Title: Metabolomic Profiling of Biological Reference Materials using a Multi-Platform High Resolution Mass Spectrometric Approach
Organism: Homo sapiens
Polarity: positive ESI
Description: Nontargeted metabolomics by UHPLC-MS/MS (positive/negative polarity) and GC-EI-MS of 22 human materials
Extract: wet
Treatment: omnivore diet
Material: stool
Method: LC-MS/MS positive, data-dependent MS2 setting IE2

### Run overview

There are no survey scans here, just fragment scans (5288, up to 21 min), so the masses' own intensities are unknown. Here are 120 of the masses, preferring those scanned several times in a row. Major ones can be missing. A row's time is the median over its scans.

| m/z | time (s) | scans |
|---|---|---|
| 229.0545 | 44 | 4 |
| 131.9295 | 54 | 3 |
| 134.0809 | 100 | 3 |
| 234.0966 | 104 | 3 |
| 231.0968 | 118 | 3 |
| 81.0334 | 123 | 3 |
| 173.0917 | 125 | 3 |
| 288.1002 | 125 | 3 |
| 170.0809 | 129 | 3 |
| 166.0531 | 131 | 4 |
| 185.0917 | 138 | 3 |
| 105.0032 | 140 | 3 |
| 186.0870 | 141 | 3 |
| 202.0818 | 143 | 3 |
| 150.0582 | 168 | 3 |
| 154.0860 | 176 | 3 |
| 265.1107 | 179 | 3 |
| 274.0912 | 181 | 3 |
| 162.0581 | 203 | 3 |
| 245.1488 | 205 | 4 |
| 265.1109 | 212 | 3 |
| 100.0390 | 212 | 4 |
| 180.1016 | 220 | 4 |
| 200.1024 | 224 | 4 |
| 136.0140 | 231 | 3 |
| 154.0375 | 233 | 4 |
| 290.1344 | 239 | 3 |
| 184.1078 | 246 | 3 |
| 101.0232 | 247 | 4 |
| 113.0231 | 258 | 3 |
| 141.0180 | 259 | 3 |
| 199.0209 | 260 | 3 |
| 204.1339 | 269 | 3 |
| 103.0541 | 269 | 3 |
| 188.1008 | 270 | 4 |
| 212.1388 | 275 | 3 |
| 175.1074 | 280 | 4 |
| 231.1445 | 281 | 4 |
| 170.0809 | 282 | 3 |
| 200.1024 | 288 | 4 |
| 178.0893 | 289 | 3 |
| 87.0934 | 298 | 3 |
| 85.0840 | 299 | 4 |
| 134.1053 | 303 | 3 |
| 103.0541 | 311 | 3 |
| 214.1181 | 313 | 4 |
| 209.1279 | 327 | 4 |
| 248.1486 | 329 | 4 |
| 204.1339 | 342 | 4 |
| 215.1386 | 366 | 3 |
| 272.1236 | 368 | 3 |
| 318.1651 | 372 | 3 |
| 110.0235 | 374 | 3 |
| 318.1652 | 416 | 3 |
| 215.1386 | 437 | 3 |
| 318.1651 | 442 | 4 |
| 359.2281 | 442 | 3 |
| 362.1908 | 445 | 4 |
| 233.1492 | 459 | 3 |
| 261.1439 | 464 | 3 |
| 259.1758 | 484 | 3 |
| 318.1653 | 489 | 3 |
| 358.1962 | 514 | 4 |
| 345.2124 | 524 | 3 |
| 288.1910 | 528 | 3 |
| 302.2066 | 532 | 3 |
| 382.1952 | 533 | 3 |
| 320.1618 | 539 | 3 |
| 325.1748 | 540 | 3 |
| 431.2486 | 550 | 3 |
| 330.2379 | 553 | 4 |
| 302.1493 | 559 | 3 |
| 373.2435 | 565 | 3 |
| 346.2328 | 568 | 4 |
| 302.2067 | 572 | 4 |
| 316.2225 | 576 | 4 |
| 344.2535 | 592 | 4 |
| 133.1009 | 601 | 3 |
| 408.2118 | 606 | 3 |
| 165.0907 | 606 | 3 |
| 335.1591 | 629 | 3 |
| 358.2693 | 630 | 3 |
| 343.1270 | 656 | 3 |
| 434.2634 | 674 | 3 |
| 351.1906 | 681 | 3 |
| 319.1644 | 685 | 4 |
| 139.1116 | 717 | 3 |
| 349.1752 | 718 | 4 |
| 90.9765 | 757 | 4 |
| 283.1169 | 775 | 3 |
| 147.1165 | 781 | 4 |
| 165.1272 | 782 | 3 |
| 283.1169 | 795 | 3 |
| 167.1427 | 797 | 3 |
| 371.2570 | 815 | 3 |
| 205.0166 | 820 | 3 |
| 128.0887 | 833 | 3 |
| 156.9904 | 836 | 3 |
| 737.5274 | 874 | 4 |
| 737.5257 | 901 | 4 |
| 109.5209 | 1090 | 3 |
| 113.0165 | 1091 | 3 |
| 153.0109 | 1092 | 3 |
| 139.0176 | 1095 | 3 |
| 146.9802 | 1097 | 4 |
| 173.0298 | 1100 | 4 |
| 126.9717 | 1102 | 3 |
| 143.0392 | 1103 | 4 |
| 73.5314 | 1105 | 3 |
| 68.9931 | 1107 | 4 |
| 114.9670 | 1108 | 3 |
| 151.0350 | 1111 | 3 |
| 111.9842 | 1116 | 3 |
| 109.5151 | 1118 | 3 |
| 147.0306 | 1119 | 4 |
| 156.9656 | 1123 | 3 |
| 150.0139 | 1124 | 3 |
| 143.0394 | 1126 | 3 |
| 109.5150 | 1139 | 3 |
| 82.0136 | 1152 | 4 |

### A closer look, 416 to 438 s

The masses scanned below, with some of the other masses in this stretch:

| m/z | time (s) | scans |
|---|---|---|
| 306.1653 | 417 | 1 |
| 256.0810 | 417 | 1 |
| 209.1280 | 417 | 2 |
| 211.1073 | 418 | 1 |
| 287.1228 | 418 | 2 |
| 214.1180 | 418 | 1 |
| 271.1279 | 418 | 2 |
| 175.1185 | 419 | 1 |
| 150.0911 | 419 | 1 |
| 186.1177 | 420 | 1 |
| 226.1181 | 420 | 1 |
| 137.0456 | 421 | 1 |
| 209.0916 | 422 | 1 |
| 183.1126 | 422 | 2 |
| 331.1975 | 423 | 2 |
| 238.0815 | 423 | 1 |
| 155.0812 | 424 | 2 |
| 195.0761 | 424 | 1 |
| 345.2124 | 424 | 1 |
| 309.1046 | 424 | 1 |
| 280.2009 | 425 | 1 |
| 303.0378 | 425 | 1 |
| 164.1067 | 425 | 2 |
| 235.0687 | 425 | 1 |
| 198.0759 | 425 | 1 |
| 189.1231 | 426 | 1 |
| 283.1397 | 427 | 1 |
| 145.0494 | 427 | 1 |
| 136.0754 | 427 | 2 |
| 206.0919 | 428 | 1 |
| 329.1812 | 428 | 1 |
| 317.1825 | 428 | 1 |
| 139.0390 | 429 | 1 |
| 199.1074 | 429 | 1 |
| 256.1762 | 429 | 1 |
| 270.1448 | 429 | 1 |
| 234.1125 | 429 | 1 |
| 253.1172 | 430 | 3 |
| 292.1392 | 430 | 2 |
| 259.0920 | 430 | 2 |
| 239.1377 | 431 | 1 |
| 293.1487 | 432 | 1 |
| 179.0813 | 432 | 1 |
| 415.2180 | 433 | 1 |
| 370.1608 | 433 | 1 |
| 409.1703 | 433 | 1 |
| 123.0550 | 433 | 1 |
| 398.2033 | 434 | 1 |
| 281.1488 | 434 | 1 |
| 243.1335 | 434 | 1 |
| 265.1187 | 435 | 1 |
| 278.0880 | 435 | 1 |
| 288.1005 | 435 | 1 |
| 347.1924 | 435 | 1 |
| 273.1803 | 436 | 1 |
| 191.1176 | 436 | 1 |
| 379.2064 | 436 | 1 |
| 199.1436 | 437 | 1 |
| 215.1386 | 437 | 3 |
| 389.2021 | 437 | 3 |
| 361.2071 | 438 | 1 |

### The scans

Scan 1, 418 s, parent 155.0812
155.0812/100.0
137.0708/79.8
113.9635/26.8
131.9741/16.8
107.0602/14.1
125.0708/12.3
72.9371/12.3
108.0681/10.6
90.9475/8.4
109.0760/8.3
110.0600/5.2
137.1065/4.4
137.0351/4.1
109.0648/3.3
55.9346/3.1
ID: C7H11N2O2+; most likely C7H10N2O2 as [M+H]+. No structure assigned. Confidence 0.72.
Peak formulas, by exact mass:
- 155.0812: C7H11N2O2+ (precursor)
- 137.0708: C7H9N2O+
- 125.0708: C6H9N2O+
- 110.0600: C6H8NO+
- 109.0760: C6H9N2+
- 108.0681: C6H8N2+•
- 107.0602: C6H7N2+

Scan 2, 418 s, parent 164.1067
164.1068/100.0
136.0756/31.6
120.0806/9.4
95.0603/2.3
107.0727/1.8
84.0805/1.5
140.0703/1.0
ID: The ion is C10H14NO+. Confidence 0.99.
Peak formulas, by exact mass:
- 164.1068: C10H14NO+ (precursor)
- 136.0756: C8H10NO+
- 120.0806: C8H10N+
- 84.0805: C5H10N+

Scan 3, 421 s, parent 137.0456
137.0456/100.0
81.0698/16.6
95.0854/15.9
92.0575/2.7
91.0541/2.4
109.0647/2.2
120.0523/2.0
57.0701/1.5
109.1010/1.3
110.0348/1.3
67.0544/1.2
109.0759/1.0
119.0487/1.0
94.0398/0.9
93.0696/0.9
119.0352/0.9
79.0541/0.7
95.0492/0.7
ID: C5H5N4O+; most likely C5H4N4O as [M+H]+. No structure assigned.

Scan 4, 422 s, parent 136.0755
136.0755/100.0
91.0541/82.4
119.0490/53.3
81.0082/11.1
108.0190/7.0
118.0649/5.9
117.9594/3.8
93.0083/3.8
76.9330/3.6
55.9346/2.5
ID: The ion is C8H10NO+. Possibly formed in the source. Confidence 1.00.
Peak formulas, by exact mass:
- 136.0755: C8H10NO+ (precursor)
- 119.0490: C8H7O+
- 118.0649: C8H8N+
- 91.0541: C7H7+

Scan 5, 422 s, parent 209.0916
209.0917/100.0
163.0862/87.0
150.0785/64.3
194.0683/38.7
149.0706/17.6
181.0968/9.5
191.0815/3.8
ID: The ion is C10H13N2O3+. Confidence 0.92.
Peak formulas, by exact mass:
- 209.0917: C10H13N2O3+ (precursor)
- 194.0683: C9H10N2O3+•
- 191.0815: C10H11N2O2+
- 181.0968: C9H13N2O2+
- 163.0862: C9H11N2O+
- 150.0785: C8H10N2O+•
- 149.0706: C8H9N2O+

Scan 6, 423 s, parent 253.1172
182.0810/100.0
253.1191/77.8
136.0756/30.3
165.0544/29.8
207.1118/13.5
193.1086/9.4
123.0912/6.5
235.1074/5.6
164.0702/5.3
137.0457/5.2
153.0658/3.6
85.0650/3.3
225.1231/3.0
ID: The ion is C12H17N2O4+. Confidence 1.00.
Peak formulas, by exact mass:
- 253.1191: C12H17N2O4+ (precursor)
- 235.1074: C12H15N2O3+
- 207.1118: C11H15N2O2+
- 182.0810: C9H12NO3+
- 165.0544: C9H9O3+
- 164.0702: C9H10NO2+
- 136.0756: C8H10NO+
- 123.0912: C7H11N2+

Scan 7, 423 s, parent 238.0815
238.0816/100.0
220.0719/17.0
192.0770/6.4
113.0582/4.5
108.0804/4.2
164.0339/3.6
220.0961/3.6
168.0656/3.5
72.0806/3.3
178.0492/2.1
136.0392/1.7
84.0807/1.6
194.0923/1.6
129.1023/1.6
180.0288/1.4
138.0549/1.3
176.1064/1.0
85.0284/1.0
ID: C10H12N3O4+; most likely C10H11N3O4 as [M+H]+. No structure assigned. Confidence 0.83.
Peak formulas, by exact mass:
- 238.0816: C10H12N3O4+ (precursor)
- 220.0719: C10H10N3O3+
- 194.0923: C9H12N3O2+
- 192.0770: C9H10N3O2+
- 180.0288: C8H6NO4+
- 178.0492: C9H8NO3+
- 168.0656: C8H10NO3+
- 164.0339: C8H6NO3+
- 138.0549: C7H8NO2+
- 136.0392: C7H6NO2+
- 108.0804: C7H10N+
- 85.0284: C4H5O2+

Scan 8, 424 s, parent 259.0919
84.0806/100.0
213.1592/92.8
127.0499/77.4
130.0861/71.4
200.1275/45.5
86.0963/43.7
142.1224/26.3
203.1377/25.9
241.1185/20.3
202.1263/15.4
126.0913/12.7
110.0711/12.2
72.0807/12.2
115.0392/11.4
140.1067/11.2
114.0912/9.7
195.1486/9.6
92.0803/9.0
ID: C10H15N2O6+; most likely C10H14N2O6 as [M+H]+. No structure assigned. Confidence 0.87.
Peak formulas, by exact mass:
- 140.1067: C8H14NO+
- 130.0861: C6H12NO2+
- 127.0499: C5H7N2O2+
- 126.0913: C7H12NO+
- 115.0392: C5H7O3+
- 114.0912: C6H12NO+
- 86.0963: C5H12N+
- 84.0806: C5H10N+
- 72.0807: C4H10N+

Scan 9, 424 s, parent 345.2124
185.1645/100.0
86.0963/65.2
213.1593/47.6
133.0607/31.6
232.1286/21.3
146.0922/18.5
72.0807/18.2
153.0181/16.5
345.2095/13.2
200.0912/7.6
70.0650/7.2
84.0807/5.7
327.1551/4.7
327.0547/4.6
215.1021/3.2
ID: C15H29N4O5+; most likely C15H28N4O5 as [M+H]+. No structure assigned. Confidence 0.95. Likely class: Polypeptides.
Peak formulas, by exact mass:
- 345.2095: C15H29N4O5+ (precursor)
- 232.1286: C9H18N3O4+
- 213.1593: C11H21N2O2+
- 200.0912: C9H14NO4+
- 185.1645: C10H21N2O+
- 153.0181: C7H5O4+
- 146.0922: C5H12N3O2+
- 133.0607: C4H9N2O3+
- 86.0963: C5H12N+
- 84.0807: C5H10N+
- 72.0807: C4H10N+
- 70.0650: C4H8N+
Chance of each structure for C15H28N4O5 [M+H]+:
- Val-Leu-Asn, CC(C)CC(NC(=O)C(N)C(C)C)C(=O)NC(CC(N)=O)C(=O)O, p=21%
- Val-Ile-Asn, CCC(C)C(NC(=O)C(N)C(C)C)C(=O)NC(CC(N)=O)C(=O)O, p=8%
- other, p=71%

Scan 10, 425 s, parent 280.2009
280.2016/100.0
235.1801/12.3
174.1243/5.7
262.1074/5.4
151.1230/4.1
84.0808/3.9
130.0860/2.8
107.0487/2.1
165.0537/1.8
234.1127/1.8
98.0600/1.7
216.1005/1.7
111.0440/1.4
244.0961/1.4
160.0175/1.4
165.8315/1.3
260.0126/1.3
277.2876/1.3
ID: Precursor loses CH3NO to 235.1801. Low-mass fragments fit 151.1230 C9H15N2+, 130.0860 C6H12NO2+, 111.0440 C6H7O2+, 107.0487 C7H7O+, 98.0600 C5H8NO+, 84.0808 C5H10N+. Commonly read as 84.0808 (lysine or pipecolate immonium), though other structures fit.

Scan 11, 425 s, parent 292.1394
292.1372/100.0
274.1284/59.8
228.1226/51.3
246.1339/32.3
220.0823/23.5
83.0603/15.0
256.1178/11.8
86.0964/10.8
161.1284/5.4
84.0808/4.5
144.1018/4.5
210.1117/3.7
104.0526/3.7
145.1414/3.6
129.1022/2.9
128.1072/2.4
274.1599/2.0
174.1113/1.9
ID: C12H22NO7+; most likely C12H21NO7 as [M+H]+. No structure assigned. Confidence 0.91.
Peak formulas, by exact mass:
- 292.1372: C12H22NO7+ (precursor)
- 274.1284: C12H20NO6+
- 256.1178: C12H18NO5+
- 246.1339: C11H20NO5+
- 228.1226: C11H18NO4+
- 210.1117: C11H16NO3+
- 144.1018: C7H14NO2+
- 128.1072: C7H14NO+
- 86.0964: C5H12N+
- 84.0808: C5H10N+

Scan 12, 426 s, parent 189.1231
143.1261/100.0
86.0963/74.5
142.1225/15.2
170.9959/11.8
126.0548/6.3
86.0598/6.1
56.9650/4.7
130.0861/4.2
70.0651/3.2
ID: C8H17N2O3+; most likely C8H16N2O3 as [M+H]+. No structure assigned.

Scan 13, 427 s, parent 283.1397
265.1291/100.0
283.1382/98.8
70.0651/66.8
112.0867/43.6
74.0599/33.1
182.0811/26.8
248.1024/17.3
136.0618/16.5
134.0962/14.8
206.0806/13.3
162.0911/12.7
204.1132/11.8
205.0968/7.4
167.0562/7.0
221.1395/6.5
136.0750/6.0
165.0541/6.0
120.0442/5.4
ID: C12H19N4O4+; most likely C12H18N4O4 as [M+H]+. No structure assigned. Confidence 0.90.
Peak formulas, by exact mass:
- 283.1382: C12H19N4O4+ (precursor)
- 265.1291: C12H17N4O3+
- 248.1024: C12H14N3O3+
- 221.1395: C11H17N4O+
- 206.0806: C11H12NO3+
- 205.0968: C11H13N2O2+
- 204.1132: C11H14N3O+
- 182.0811: C9H12NO3+
- 167.0562: C6H7N4O2+
- 165.0541: C9H9O3+
- 162.0911: C10H12NO+
- 136.0750: C8H10NO+
- 134.0962: C9H12N+
- 120.0442: C7H6NO+
- 112.0867: C5H10N3+
- 74.0599: C3H8NO+
- 70.0651: C4H8N+
Chance of each structure for C12H18N4O4 [M+H]+:
- N=C(N)NCCCC(C(=O)O)n1c(C=O)ccc1CO (in silico), p=13%
- NC(N)=NCCCC(N=Cc1ccc(CO)o1)C(=O)O, p=9%
- other, p=78%

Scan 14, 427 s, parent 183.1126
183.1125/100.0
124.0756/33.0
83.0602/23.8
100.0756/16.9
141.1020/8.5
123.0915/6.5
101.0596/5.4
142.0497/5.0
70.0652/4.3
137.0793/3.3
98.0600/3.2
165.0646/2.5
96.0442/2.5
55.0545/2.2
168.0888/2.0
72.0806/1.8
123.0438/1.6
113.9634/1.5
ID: Tentative composition C9H15N2O2+. Confidence 0.69.
Peak formulas, by exact mass:
- 183.1125: C9H15N2O2+ (precursor)
- 141.1020: C7H13N2O+
- 124.0756: C7H10NO+
- 123.0915: C7H11N2+
- 123.0438: C7H7O2+
- 101.0596: C5H9O2+
- 100.0756: C5H10NO+
- 98.0600: C5H8NO+
- 96.0442: C5H6NO+
- 83.0602: C4H7N2+
- 72.0806: C4H10N+
- 70.0652: C4H8N+
- 55.0545: C4H7+

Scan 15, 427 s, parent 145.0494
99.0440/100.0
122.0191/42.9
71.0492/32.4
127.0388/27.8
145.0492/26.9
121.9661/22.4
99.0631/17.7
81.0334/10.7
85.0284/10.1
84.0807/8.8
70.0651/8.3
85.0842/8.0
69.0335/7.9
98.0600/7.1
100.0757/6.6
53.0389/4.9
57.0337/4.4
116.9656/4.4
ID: The ion is C6H9O4+. Confidence 1.00.
Peak formulas, by exact mass:
- 145.0492: C6H9O4+ (precursor)
- 127.0388: C6H7O3+
- 99.0440: C5H7O2+
- 85.0284: C4H5O2+
- 81.0334: C5H5O+
- 71.0492: C4H7O+
- 69.0335: C4H5O+
- 57.0337: C3H5O+
- 53.0389: C4H5+

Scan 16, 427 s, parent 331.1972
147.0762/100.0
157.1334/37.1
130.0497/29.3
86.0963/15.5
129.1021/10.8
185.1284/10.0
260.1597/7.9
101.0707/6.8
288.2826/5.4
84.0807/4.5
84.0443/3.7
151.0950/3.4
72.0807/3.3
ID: C14H27N4O5+; most likely C14H26N4O5 as [M+H]+. No structure assigned. Confidence 0.98. Likely class: Polypeptides.
Peak formulas, by exact mass:
- 260.1597: C11H22N3O4+
- 185.1284: C9H17N2O2+
- 157.1334: C8H17N2O+
- 147.0762: C5H11N2O3+
- 130.0497: C5H8NO3+
- 129.1021: C6H13N2O+
- 101.0707: C4H9N2O+
- 86.0963: C5H12N+
- 84.0807: C5H10N+
Chance of each structure for C14H26N4O5 [M+H]+:
- Ala-Leu-Gln, CC(C)CC(NC(=O)C(C)N)C(=O)NC(CCC(N)=O)C(=O)O, p=25%
- Ala-Ile-Gln, CCC(C)C(NC(=O)C(C)N)C(=O)NC(CCC(N)=O)C(=O)O, p=11%
- other, p=64%

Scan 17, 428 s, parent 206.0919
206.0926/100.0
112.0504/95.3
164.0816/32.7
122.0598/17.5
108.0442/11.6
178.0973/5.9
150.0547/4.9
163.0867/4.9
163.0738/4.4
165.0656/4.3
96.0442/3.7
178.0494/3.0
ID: Tentative composition C10H12N3O2+. Confidence 0.81.
Peak formulas, by exact mass:
- 206.0926: C10H12N3O2+ (precursor)
- 178.0973: C9H12N3O+
- 165.0656: C8H9N2O2+
- 164.0816: C8H10N3O+
- 163.0867: C9H11N2O+
- 150.0547: C8H8NO2+
- 122.0598: C7H8NO+
- 112.0504: C4H6N3O+
- 108.0442: C6H6NO+

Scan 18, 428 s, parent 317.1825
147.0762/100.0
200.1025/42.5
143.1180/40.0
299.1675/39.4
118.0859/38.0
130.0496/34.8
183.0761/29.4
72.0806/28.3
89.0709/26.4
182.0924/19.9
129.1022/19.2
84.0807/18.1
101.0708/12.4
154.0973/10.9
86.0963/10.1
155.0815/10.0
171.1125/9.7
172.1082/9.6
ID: C13H25N4O5+; most likely C13H24N4O5 as [M+H]+. No structure assigned. Confidence 0.98.
Peak formulas, by exact mass:
- 200.1025: C8H14N3O3+
- 183.0761: C8H11N2O3+
- 182.0924: C8H12N3O2+
- 172.1082: C7H14N3O2+
- 171.1125: C8H15N2O2+
- 155.0815: C7H11N2O2+
- 154.0973: C7H12N3O+
- 147.0762: C5H11N2O3+
- 143.1180: C7H15N2O+
- 130.0496: C5H8NO3+
- 129.1022: C6H13N2O+
- 118.0859: C5H12NO2+
- 101.0708: C4H9N2O+
- 89.0709: C3H9N2O+
- 86.0963: C5H12N+
- 84.0807: C5H10N+
- 72.0806: C4H10N+

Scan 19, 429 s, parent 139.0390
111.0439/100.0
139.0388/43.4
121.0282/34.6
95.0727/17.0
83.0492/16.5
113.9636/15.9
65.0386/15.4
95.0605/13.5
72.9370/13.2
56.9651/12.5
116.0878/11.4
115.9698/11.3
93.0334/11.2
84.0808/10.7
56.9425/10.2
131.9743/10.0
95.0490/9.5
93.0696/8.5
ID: Precursor loses H2O to 121.0282, CO to 111.0439, CH2O2 to 93.0334, C2H2O3 to 65.0386. Low-mass fragments fit 111.0439 C6H7O2+, 95.0490 C6H7O+, 93.0334 C6H5O+, 83.0492 C5H7O+, 65.0386 C5H5+.

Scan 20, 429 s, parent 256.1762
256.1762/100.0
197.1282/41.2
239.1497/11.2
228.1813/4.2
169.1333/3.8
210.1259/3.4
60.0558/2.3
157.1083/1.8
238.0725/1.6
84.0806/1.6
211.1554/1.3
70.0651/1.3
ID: C11H22N5O2+; most likely C11H21N5O2 as [M+H]+. No structure assigned. Confidence 0.88.
Peak formulas, by exact mass:
- 256.1762: C11H22N5O2+ (precursor)
- 239.1497: C11H19N4O2+
- 228.1813: C10H22N5O+
- 197.1282: C10H17N2O2+
- 169.1333: C9H17N2O+
- 157.1083: C6H13N4O+
Chance of each structure for C11H21N5O2 [M+H]+:
- CC(C)C1NC(=O)C(CCCNC(=N)N)NC1=O (in silico), p=15%
- other, p=85%

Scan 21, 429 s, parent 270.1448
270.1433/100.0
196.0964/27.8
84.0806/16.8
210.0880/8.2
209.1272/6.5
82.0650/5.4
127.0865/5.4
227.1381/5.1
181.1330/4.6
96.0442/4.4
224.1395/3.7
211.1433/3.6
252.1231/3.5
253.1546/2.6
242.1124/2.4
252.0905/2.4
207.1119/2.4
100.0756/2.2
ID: The ion is C12H20N3O4+. Confidence 0.95.
Peak formulas, by exact mass:
- 270.1433: C12H20N3O4+ (precursor)
- 242.1124: C10H16N3O4+
- 227.1381: C11H19N2O3+
- 224.1395: C11H18N3O2+
- 211.1433: C11H19N2O2+
- 210.0880: C11H14O4+•
- 209.1272: C11H17N2O2+
- 207.1119: C11H15N2O2+
- 196.0964: C10H14NO3+
- 181.1330: C10H17N2O+
- 127.0865: C6H11N2O+
- 100.0756: C5H10NO+
- 96.0442: C5H6NO+
- 84.0806: C5H10N+
- 82.0650: C5H8N+

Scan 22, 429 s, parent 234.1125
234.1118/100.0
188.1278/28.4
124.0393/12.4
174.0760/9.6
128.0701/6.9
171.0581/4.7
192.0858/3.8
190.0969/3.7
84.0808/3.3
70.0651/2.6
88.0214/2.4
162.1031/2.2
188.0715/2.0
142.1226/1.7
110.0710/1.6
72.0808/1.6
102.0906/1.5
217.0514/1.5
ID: Low-mass fragments fit 128.0701 C6H10NO2+, 124.0393 C6H6NO2+, 110.0710 C5H8N3+, 84.0808 C5H10N+, 72.0808 C4H10N+, 70.0651 C4H8N+.

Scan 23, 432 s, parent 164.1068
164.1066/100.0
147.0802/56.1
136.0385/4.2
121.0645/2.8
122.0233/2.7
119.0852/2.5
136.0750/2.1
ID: The ion is C10H14NO+. Confidence 1.00.
Peak formulas, by exact mass:
- 164.1066: C10H14NO+ (precursor)
- 147.0802: C10H11O+
- 121.0645: C8H9O+
- 119.0852: C9H11+

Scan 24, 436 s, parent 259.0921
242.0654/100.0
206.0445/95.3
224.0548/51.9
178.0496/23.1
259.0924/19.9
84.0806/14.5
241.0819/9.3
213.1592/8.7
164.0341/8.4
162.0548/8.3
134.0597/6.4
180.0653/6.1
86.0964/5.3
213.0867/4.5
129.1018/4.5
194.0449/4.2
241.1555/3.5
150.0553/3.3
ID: The ion is C10H15N2O6+. Confidence 1.00.
Peak formulas, by exact mass:
- 259.0924: C10H15N2O6+ (precursor)
- 242.0654: C10H12NO6+
- 241.0819: C10H13N2O5+
- 224.0548: C10H10NO5+
- 213.0867: C9H13N2O4+
- 206.0445: C10H8NO4+
- 194.0449: C9H8NO4+
- 180.0653: C9H10NO3+
- 178.0496: C9H8NO3+
- 164.0341: C8H6NO3+
- 162.0548: C9H8NO2+
- 134.0597: C8H8NO+
- 129.1018: C6H13N2O+
- 86.0964: C5H12N+
- 84.0806: C5H10N+
Chance of each structure for C10H11NO6 [M+NH4]+:
- O=C(O)c1cccc(O)c1NC(CO)C(=O)O (in silico), p=16%
- other, p=84%

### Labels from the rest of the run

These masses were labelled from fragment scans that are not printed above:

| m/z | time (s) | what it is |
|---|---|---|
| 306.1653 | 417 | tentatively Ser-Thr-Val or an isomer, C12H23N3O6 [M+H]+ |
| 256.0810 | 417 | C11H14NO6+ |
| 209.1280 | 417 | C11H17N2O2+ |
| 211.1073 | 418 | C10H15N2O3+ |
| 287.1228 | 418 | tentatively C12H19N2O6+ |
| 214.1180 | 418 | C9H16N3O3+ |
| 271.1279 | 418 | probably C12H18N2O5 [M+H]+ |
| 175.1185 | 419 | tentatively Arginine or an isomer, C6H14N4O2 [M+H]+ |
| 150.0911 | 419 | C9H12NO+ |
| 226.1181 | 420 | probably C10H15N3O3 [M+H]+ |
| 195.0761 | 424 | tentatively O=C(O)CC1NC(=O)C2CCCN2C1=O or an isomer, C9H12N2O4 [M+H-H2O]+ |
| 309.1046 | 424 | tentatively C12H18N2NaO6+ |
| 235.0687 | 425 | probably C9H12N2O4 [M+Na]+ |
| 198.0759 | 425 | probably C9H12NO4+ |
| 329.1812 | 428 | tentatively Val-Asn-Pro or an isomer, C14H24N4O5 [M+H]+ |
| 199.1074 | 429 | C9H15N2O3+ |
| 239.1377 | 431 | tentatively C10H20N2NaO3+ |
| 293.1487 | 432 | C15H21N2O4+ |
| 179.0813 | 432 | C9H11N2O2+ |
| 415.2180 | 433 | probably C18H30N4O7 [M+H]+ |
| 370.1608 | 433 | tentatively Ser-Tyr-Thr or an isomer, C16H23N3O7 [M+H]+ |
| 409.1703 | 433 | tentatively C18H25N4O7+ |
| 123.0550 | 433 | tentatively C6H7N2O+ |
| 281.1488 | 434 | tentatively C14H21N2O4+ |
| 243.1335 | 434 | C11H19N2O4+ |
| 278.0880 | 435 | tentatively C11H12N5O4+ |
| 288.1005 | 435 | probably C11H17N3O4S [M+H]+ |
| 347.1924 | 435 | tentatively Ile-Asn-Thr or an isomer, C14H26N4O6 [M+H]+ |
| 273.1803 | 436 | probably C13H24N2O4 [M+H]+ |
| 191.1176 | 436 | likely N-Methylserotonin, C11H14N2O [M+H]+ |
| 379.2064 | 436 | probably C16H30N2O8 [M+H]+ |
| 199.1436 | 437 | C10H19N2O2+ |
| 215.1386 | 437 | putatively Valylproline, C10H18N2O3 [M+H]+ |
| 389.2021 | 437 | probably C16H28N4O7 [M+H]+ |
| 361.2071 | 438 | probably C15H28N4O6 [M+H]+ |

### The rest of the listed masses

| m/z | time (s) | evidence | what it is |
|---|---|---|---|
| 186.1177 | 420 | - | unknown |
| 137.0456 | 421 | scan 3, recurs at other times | probably C5H4N4O [M+H]+ (perhaps background, or a peak's tail) |
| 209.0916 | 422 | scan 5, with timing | probably [M+H-NH3]+ of the molecule that gives 226.1181 (C10H15N3O3) |
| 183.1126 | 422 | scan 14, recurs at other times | tentatively C9H15N2O2+ (perhaps background, or a peak's tail) |
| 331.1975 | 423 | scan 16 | probably C14H26N4O5 [M+H]+ |
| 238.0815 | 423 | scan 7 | probably C10H11N3O4 [M+H]+ |
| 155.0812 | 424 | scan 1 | probably C7H10N2O2 [M+H]+ |
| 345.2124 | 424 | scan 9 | probably C15H28N4O5 [M+H]+ |
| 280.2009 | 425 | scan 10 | unknown |
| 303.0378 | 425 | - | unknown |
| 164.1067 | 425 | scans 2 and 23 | C10H14NO+ |
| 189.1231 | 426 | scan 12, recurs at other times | probably C8H16N2O3 [M+H]+ (perhaps background, or a peak's tail) |
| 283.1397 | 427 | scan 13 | probably C12H18N4O4 [M+H]+ |
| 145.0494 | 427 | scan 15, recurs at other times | C6H9O4+ (perhaps background, or a peak's tail) |
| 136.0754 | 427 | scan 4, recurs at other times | C8H10NO+ (perhaps background, or a peak's tail) |
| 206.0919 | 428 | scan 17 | tentatively C10H12N3O2+ |
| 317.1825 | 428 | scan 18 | probably C13H24N4O5 [M+H]+ |
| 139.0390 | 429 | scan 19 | unknown |
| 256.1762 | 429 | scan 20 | probably C11H21N5O2 [M+H]+ |
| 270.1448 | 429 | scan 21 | C12H20N3O4+ |
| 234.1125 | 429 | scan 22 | unknown |
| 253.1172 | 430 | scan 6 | C12H17N2O4+ |
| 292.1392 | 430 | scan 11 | probably C12H21NO7 [M+H]+ |
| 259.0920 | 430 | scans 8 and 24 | probably C10H14N2O6 [M+H]+ |
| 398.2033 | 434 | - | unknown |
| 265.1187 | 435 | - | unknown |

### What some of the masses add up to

- At 420 s, 2 masses probably come from one molecule, C10H15N3O3: 226.1181 [M+H]+ and 209.0916 [M+H-NH3]+.